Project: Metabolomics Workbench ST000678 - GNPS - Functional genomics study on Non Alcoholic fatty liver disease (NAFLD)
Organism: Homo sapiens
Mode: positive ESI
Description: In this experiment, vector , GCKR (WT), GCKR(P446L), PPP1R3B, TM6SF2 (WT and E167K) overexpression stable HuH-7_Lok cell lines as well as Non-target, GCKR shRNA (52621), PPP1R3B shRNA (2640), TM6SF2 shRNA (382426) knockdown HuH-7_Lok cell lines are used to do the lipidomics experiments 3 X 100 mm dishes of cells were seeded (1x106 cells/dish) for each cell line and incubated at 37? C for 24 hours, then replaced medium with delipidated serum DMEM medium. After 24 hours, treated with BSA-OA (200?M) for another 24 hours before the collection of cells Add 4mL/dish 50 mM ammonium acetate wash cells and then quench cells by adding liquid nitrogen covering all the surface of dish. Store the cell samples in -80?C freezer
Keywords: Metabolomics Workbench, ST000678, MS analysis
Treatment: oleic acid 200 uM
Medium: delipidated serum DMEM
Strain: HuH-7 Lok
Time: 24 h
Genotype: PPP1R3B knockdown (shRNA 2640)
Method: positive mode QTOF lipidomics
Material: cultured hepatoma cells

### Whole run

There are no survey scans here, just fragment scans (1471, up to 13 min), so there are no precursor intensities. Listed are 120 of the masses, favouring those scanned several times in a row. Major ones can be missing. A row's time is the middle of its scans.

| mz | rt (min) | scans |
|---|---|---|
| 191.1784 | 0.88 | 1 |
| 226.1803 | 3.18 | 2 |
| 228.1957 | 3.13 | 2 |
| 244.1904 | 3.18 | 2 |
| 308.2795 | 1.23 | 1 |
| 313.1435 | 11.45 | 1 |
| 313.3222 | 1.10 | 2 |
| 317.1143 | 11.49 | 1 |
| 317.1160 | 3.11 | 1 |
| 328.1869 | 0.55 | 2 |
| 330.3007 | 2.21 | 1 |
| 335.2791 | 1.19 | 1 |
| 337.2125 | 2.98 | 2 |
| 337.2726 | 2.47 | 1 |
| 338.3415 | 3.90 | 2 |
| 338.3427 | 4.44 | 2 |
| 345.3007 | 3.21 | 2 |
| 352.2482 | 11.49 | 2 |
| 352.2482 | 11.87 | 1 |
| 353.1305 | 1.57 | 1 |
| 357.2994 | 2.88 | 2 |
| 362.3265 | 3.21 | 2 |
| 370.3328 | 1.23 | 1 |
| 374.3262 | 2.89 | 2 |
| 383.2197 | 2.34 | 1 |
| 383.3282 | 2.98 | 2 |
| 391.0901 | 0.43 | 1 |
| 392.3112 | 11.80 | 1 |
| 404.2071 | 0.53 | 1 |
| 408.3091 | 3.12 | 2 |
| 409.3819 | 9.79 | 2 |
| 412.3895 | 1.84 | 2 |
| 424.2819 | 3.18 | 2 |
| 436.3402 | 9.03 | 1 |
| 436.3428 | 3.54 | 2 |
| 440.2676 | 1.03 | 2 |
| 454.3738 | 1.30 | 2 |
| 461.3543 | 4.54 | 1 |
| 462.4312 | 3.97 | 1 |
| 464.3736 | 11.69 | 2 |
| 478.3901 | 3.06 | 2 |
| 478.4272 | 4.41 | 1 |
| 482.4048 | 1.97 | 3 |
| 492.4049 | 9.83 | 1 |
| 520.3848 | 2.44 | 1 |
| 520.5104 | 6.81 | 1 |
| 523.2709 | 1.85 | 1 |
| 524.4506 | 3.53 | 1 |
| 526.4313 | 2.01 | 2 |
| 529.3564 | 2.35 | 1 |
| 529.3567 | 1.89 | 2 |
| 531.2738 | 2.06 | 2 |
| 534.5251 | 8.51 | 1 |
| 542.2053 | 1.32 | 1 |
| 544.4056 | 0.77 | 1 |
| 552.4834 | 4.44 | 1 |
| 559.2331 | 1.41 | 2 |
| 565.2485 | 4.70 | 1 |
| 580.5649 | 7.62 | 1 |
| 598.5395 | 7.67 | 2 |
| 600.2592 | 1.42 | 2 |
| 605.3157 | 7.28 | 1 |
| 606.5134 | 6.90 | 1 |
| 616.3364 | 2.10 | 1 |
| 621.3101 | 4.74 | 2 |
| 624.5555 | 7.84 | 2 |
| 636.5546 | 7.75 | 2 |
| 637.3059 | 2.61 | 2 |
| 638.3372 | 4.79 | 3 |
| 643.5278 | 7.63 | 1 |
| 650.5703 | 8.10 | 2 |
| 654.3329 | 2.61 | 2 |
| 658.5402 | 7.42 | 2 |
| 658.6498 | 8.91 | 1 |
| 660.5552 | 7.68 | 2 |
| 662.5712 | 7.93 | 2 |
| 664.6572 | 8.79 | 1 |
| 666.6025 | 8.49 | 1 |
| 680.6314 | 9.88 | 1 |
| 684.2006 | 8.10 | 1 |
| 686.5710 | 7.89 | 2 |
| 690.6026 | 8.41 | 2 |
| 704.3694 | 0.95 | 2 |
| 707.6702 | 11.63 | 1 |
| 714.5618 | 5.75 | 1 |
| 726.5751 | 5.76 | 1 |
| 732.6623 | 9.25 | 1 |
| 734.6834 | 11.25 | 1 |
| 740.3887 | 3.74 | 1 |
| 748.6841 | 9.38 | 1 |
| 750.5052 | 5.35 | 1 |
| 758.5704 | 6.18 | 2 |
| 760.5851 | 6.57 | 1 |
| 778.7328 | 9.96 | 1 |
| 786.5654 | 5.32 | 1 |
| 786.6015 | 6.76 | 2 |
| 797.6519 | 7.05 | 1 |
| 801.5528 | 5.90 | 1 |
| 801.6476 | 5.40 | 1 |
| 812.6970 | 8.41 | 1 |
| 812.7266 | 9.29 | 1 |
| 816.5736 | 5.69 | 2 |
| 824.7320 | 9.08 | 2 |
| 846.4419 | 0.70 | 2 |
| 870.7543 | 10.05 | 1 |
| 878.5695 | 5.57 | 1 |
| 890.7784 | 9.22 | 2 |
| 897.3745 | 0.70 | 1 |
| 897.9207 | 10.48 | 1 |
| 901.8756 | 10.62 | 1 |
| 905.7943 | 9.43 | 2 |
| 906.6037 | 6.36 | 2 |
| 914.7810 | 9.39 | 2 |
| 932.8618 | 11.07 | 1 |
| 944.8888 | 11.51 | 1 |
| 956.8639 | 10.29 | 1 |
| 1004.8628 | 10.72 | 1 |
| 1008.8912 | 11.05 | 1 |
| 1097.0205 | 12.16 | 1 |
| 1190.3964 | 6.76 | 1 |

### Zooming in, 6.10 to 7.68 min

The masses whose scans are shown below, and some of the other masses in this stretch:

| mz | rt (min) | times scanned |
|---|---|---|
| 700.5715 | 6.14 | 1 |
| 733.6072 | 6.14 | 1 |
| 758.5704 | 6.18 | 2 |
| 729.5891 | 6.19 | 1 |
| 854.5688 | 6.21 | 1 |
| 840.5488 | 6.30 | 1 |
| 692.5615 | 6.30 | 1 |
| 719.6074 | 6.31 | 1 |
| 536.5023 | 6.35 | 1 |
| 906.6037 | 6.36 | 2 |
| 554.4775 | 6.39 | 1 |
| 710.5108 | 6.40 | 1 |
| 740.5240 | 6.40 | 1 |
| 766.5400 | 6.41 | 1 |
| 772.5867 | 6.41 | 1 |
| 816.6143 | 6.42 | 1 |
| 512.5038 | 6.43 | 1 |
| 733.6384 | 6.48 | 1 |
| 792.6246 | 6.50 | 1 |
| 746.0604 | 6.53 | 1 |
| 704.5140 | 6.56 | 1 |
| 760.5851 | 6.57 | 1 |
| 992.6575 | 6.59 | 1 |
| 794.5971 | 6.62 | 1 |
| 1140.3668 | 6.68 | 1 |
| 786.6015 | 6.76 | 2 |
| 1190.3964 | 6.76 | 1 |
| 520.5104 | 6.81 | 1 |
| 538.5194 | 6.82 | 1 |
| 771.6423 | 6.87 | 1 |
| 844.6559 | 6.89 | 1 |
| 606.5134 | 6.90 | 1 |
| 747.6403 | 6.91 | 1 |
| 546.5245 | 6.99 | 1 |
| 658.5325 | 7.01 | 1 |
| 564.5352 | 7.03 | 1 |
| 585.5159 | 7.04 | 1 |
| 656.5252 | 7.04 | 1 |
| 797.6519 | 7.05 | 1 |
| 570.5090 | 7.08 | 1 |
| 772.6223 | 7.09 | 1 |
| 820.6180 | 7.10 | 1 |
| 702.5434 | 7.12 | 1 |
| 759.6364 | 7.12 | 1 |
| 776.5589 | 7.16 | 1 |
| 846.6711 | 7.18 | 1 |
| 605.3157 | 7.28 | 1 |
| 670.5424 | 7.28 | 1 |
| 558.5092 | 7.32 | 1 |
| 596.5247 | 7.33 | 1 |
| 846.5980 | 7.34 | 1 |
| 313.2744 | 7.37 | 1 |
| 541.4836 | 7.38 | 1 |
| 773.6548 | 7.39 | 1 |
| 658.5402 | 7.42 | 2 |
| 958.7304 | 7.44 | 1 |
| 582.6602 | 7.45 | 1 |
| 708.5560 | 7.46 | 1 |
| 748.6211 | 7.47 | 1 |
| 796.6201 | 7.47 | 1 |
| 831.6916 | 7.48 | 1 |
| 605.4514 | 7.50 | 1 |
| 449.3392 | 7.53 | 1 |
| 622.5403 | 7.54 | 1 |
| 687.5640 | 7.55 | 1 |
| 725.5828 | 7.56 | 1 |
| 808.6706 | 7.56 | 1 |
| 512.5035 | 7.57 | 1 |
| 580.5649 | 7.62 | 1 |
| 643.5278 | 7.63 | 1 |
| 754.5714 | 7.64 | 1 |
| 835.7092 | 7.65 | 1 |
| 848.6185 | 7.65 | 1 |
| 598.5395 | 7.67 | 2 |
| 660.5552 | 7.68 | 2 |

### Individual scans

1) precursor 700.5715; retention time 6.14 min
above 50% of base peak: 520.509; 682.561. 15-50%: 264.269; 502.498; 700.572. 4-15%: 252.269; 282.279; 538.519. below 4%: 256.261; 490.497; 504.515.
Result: The fragments point to hexosylceramide: HexCer 18:1;O2/16:0, C40H77NO8, [M+H]+. Double-bond positions are not determined.
Fragment ions:
700.572 = C40H78NO8+ (precursor)
682.561 = C40H76NO7+ (loss of H2O)
538.519 = C34H68NO3+
520.509 = C34H66NO2+
502.498 = C34H64NO+
282.279 = C18H36NO+
264.269 = C18H34N+
252.269 = C17H34N+

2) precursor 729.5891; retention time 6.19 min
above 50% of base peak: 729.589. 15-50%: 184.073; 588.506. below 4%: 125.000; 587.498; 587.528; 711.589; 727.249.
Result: Level 3: SM 36:2;O2 | C41H81N2O6P | [M+H]+.
Fragment ions:
729.589 = C41H82N2O6P+ (precursor)
184.073 = C5H15NO4P+

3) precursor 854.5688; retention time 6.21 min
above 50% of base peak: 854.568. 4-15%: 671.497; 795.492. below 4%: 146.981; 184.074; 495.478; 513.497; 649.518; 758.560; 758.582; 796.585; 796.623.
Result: Ion C48H82NNaO8P+, likely [M+Na]+ of C48H82NO8P; structure open. Class: Glycerophospholipids.
Fragment ions:
854.568 = C48H82NNaO8P+ (precursor)
795.492 = C45H73NaO8P+ (loss of C3H9N)
513.497 = C34H66NaO+
495.478 = C32H63O3+

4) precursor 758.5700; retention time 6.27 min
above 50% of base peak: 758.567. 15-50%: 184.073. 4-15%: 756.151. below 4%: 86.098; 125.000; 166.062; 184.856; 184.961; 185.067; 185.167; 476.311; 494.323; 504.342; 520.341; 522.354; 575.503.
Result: Fragments are those of a phosphatidylcholine. Mass fits PC 34:2, C42H80NO8P, as [M+H]+.
Fragment ions:
758.567 = C42H81NO8P+ (precursor)
184.073 = C5H15NO4P+
125.000 = C2H6O4P+

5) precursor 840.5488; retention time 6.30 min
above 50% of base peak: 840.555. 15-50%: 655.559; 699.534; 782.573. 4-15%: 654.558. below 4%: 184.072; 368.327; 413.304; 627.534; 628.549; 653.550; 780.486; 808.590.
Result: phosphatidylethanolamine; PE 44:10; C49H78NO8P; [M+H]+.
Fragment ions:
840.555 = C49H79NO8P+ (precursor)
699.534 = C47H71O4+
653.550 = C43H73O4+
627.534 = C41H71O4+

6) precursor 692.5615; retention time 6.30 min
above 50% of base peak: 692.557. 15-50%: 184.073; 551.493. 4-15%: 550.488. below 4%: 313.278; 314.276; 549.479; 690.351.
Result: ether phosphatidylcholine; PC O-30:0; C38H78NO7P; [M+H]+.
Fragment ions:
692.557 = C38H79NO7P+ (precursor)
184.073 = C5H15NO4P+

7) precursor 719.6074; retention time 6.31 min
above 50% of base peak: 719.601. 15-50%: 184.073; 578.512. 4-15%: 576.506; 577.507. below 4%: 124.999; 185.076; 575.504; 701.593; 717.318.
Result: sphingomyelin; SM 35:0;O2; C40H83N2O6P; [M+H]+.
Fragment ions:
719.601 = C40H84N2O6P+ (precursor)
184.073 = C5H15NO4P+

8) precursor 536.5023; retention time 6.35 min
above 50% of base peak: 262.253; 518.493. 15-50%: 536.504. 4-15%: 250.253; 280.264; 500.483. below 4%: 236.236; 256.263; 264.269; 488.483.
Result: Ion C34H66NO3+, likely [M+H]+ of C34H65NO3; structure open. Class: Sphingolipids.
Fragment ions:
536.504 = C34H66NO3+ (precursor)
518.493 = C34H64NO2+ (loss of H2O)
500.483 = C34H62NO+ (loss of 2 H2O)
280.264 = C18H34NO+
262.253 = C18H32N+
250.253 = C17H32N+

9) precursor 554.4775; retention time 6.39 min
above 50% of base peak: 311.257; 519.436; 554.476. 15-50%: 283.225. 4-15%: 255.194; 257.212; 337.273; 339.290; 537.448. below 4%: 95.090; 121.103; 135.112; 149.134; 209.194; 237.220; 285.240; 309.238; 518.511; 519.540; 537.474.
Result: Level 3: DG 14:1_16:1 | C33H60O5 | [M+NH4]+.
Fragment ions:
554.476 = C33H64NO5+ (precursor)
537.448 = C33H61O5+ (loss of NH3)
339.290 = C21H39O3+
337.273 = C21H37O3+
311.257 = C19H35O3+
283.225 = C17H31O3+
257.212 = C15H29O3+
255.194 = C15H27O3+

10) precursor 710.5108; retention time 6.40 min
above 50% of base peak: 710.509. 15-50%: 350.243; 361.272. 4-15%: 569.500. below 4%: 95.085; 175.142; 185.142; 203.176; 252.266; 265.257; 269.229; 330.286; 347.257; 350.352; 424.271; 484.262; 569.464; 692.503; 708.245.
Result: The ion is C40H73NO7P+. Class: Glycerophospholipids.
Fragment ions:
710.509 = C40H73NO7P+ (precursor)
361.272 = C23H37O3+
350.243 = C17H37NO4P+

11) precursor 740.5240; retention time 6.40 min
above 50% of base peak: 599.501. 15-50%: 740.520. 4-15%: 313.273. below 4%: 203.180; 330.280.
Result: The ion is C41H75NO8P+. Class: Glycerophospholipids.
Fragment ions:
740.520 = C41H75NO8P+ (precursor)
599.501 = C39H67O4+
313.273 = C19H37O3+

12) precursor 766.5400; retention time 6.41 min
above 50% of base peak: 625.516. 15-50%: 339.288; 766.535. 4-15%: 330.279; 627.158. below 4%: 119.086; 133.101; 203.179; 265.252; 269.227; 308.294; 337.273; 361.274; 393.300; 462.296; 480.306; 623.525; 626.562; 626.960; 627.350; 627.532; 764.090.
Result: PE 38:5, C43H76NO8P, [M+H]+; phosphatidylethanolamine by its class-specific fragments.
Fragment ions:
766.535 = C43H77NO8P+ (precursor)
339.288 = C21H39O3+
330.279 = C22H36NO+

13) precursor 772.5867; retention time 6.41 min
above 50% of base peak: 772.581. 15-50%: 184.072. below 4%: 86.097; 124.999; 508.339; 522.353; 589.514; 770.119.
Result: The ion is C43H83NO8P+. Class: Glycerophospholipids.
Fragment ions:
772.581 = C43H83NO8P+ (precursor)
184.072 = C5H15NO4P+
124.999 = C2H6O4P+

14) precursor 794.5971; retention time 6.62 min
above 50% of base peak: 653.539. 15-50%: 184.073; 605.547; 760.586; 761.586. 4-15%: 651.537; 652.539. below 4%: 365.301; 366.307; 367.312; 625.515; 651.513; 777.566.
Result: Tentative composition C46H83NO7P+. What was isolated is the M+2 isotope of that ion.

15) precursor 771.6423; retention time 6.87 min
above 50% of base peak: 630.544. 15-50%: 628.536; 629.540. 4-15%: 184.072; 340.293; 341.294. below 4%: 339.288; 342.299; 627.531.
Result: Tentatively the lipid SM 39:2;O2 (C44H87N2O6P, [M+H]+).
Fragment ions:
184.072 = C5H15NO4P+

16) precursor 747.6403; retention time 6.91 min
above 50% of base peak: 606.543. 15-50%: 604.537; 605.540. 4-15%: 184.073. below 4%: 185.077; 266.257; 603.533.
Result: Formula candidates: C42H88N2O6P+ 0.09.

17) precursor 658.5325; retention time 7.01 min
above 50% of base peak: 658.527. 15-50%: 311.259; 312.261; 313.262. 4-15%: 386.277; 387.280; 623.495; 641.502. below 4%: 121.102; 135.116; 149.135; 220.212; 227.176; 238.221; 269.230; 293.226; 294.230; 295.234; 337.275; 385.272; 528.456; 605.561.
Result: Tentative composition C41H70NO5+. Class: Glycerolipids. What was isolated is the M+2 isotope of that ion.

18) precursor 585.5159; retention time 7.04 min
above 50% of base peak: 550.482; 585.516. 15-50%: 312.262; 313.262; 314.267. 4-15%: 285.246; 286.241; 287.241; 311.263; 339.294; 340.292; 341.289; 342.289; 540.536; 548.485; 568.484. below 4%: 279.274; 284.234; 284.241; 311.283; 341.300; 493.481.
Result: Tentative composition C34H69N2O5+. Another ion of the same compound would help confirm this.
Fragment ions:
585.516 = C34H69N2O5+ (precursor)
550.482 = C34H64NO4+ (loss of H2O + NH3)
314.267 = C18H36NO3+
313.262 = C21H33N2+

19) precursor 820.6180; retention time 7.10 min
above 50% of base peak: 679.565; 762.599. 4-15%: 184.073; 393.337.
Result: Tentative composition C48H87NO7P+.

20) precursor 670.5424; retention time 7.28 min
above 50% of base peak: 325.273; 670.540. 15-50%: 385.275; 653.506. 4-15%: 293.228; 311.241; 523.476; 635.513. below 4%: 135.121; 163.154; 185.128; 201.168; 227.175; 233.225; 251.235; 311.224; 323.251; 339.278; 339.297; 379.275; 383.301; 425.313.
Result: The ion is C42H72NO5+. Class: Glycerolipids. This scan alone may not settle the call.
Fragment ions:
670.540 = C42H72NO5+ (precursor)
385.275 = C25H37O3+
325.273 = C20H37O3+
293.228 = C22H29+
251.235 = C17H31O+
233.225 = C17H29+

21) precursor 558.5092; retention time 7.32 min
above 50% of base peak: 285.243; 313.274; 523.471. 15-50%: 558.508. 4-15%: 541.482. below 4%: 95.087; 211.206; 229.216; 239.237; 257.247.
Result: Fragments are those of a diacylglycerol. Mass fits DG 14:0_16:0, C33H64O5, as [M+NH4]+.
Fragment ions:
558.508 = C33H68NO5+ (precursor)
541.482 = C33H65O5+ (loss of NH3)
523.471 = C33H63O4+ (loss of H2O + NH3)
313.274 = C19H37O3+
285.243 = C17H33O3+

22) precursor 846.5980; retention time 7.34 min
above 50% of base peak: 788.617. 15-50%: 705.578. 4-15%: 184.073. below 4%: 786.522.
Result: Tentative composition C49H85NO8P+. This scan alone may not settle the call.

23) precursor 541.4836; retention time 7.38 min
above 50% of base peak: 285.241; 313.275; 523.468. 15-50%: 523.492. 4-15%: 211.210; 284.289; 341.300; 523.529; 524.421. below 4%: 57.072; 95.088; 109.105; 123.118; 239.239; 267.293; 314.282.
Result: Appears at about the same time as scan 21, and together they fit one molecule, C33H64O5, as [M+NH4]+ there and [M+H]+ here. The ion is then C33H65O5+.
Fragment ions:
523.468 = C33H63O4+ (loss of H2O)
313.275 = C19H37O3+
285.241 = C17H33O3+

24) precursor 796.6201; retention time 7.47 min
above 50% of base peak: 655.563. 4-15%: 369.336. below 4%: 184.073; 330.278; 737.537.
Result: Tentatively the lipid PC O-36:1 (C44H88NO7P, [M+Na]+). Another ion of the same compound would help confirm this.
Fragment ions:
369.336 = C23H45O3+

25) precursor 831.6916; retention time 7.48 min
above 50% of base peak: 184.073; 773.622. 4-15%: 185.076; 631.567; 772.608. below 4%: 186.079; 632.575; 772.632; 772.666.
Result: Tentative composition C47H96N2O7P+.
Fragment ions:
773.622 = C43H86N2O7P+ (loss of C4H10)
184.073 = C5H15NO4P+

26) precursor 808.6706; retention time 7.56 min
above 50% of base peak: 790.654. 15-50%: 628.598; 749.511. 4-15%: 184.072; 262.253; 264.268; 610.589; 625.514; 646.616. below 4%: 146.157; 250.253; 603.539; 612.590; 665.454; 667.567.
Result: Tentatively the lipid HexCer 42:3;O2 (C48H89NO8, [M+H]+).
Fragment ions:
790.654 = C48H88NO7+ (loss of H2O)
646.616 = C42H80NO3+
264.268 = C18H34N+
262.253 = C18H32N+

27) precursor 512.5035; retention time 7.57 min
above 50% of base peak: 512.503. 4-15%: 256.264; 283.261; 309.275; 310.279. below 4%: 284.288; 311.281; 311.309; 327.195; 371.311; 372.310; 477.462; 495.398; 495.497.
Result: Tentative composition C32H66NO3+.

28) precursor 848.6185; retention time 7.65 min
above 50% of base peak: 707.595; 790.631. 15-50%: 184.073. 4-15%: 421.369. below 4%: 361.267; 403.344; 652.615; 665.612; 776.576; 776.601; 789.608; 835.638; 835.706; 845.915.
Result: Tentative composition C49H87NO8P+.

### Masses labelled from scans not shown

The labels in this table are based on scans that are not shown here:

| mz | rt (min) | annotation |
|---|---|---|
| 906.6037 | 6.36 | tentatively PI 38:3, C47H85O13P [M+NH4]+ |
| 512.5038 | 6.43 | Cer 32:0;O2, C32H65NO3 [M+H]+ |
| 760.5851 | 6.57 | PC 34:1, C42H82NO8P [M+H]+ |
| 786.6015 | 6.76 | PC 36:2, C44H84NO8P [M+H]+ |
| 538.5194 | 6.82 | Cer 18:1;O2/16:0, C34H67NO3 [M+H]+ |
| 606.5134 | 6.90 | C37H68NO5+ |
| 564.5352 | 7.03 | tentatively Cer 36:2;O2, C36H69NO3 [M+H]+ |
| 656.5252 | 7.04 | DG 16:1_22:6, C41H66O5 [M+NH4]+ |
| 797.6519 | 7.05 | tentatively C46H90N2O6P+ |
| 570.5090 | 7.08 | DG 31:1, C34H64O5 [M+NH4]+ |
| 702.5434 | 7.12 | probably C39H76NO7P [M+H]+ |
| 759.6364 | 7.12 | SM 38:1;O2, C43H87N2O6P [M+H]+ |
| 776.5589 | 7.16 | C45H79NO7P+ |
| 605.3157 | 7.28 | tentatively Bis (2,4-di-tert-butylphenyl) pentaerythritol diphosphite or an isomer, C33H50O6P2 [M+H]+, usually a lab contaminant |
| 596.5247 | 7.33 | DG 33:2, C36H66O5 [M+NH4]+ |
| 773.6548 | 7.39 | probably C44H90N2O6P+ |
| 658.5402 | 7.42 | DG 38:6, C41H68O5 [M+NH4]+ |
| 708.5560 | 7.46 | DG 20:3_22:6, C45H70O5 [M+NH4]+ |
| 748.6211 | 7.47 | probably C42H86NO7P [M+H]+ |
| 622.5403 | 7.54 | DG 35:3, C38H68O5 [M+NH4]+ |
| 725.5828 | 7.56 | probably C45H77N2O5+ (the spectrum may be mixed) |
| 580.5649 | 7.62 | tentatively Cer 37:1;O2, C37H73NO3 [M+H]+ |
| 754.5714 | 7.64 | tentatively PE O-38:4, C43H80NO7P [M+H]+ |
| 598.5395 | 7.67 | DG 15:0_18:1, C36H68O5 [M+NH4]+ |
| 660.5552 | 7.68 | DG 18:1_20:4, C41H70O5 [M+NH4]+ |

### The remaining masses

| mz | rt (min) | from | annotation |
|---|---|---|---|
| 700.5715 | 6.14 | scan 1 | HexCer 18:1;O2/16:0, C40H77NO8 [M+H]+ |
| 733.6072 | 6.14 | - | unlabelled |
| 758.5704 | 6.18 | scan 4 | PC 34:2, C42H80NO8P [M+H]+ |
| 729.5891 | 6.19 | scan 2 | SM 36:2;O2, C41H81N2O6P [M+H]+ |
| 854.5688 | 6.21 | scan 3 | probably C48H82NO8P [M+Na]+ |
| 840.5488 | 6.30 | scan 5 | PE 44:10, C49H78NO8P [M+H]+ |
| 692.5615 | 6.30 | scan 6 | PC O-30:0, C38H78NO7P [M+H]+ |
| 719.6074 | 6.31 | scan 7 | SM 35:0;O2, C40H83N2O6P [M+H]+ |
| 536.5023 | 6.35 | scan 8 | probably C34H65NO3 [M+H]+ |
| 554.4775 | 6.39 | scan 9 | DG 14:1_16:1, C33H60O5 [M+NH4]+ |
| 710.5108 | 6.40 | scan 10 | C40H73NO7P+ |
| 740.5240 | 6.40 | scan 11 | C41H75NO8P+ |
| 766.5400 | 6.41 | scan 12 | PE 38:5, C43H76NO8P [M+H]+ |
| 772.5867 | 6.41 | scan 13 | C43H83NO8P+ |
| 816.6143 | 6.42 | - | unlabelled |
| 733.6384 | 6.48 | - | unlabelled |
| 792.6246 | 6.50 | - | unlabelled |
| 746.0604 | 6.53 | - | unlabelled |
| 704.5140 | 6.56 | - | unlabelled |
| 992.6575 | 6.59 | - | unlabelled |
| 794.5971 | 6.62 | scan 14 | perhaps an isotope peak of C46H83NO7P+ |
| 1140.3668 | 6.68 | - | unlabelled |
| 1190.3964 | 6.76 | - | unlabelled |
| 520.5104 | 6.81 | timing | probably [M+H-H2O]+ of the molecule that gives 538.5194 (Cer 18:1;O2/16:0) |
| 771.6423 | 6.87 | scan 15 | tentatively SM 39:2;O2, C44H87N2O6P [M+H]+ |
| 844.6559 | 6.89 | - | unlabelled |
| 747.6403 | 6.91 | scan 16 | unlabelled |
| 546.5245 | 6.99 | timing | probably [M+H-H2O]+ of the molecule that gives 564.5352 (tentatively Cer 36:2;O2) |
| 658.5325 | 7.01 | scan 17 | perhaps an isotope peak of C41H70NO5+ |
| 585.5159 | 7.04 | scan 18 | tentatively C34H69N2O5+ |
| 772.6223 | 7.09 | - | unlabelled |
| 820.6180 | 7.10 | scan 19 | tentatively C48H87NO7P+ |
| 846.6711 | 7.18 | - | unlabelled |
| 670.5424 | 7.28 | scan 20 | probably C42H72NO5+ |
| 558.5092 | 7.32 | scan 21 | DG 14:0_16:0, C33H64O5 [M+NH4]+ |
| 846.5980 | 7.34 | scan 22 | tentatively C49H85NO8P+ |
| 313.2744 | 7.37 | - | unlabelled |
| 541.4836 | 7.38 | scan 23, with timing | probably [M+H]+ of the molecule that gives 558.5092 (DG 14:0_16:0) |
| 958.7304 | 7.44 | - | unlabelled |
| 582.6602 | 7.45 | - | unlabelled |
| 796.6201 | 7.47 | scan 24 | tentatively PC O-36:1, C44H88NO7P [M+Na]+ |
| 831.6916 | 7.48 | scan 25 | tentatively C47H96N2O7P+ |
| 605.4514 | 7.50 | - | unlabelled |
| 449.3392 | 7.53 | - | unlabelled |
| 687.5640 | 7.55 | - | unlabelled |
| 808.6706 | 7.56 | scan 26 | tentatively HexCer 42:3;O2, C48H89NO8 [M+H]+ |
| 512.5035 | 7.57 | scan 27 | tentatively C32H66NO3+ |
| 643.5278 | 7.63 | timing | probably [M+H]+ of the molecule that gives 660.5552 (DG 18:1_20:4) |
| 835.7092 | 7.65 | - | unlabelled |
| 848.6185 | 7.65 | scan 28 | tentatively C49H87NO8P+ |

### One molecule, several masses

- At 6.82 min, 2 masses probably come from one molecule, Cer 18:1;O2/16:0 (C34H67NO3): 538.5194 [M+H]+ and 520.5104 [M+H-H2O]+.
- At 7.03 min, 2 masses probably come from one molecule, tentatively Cer 36:2;O2 (C36H69NO3): 564.5352 [M+H]+ and 546.5245 [M+H-H2O]+.
- At 7.32 min, 2 masses probably come from one molecule, DG 14:0_16:0 (C33H64O5): 558.5092 [M+NH4]+ and 541.4836 [M+H]+.
- At 7.68 min, 2 masses probably come from one molecule, DG 18:1_20:4 (C41H70O5): 660.5552 [M+NH4]+ and 643.5278 [M+H]+.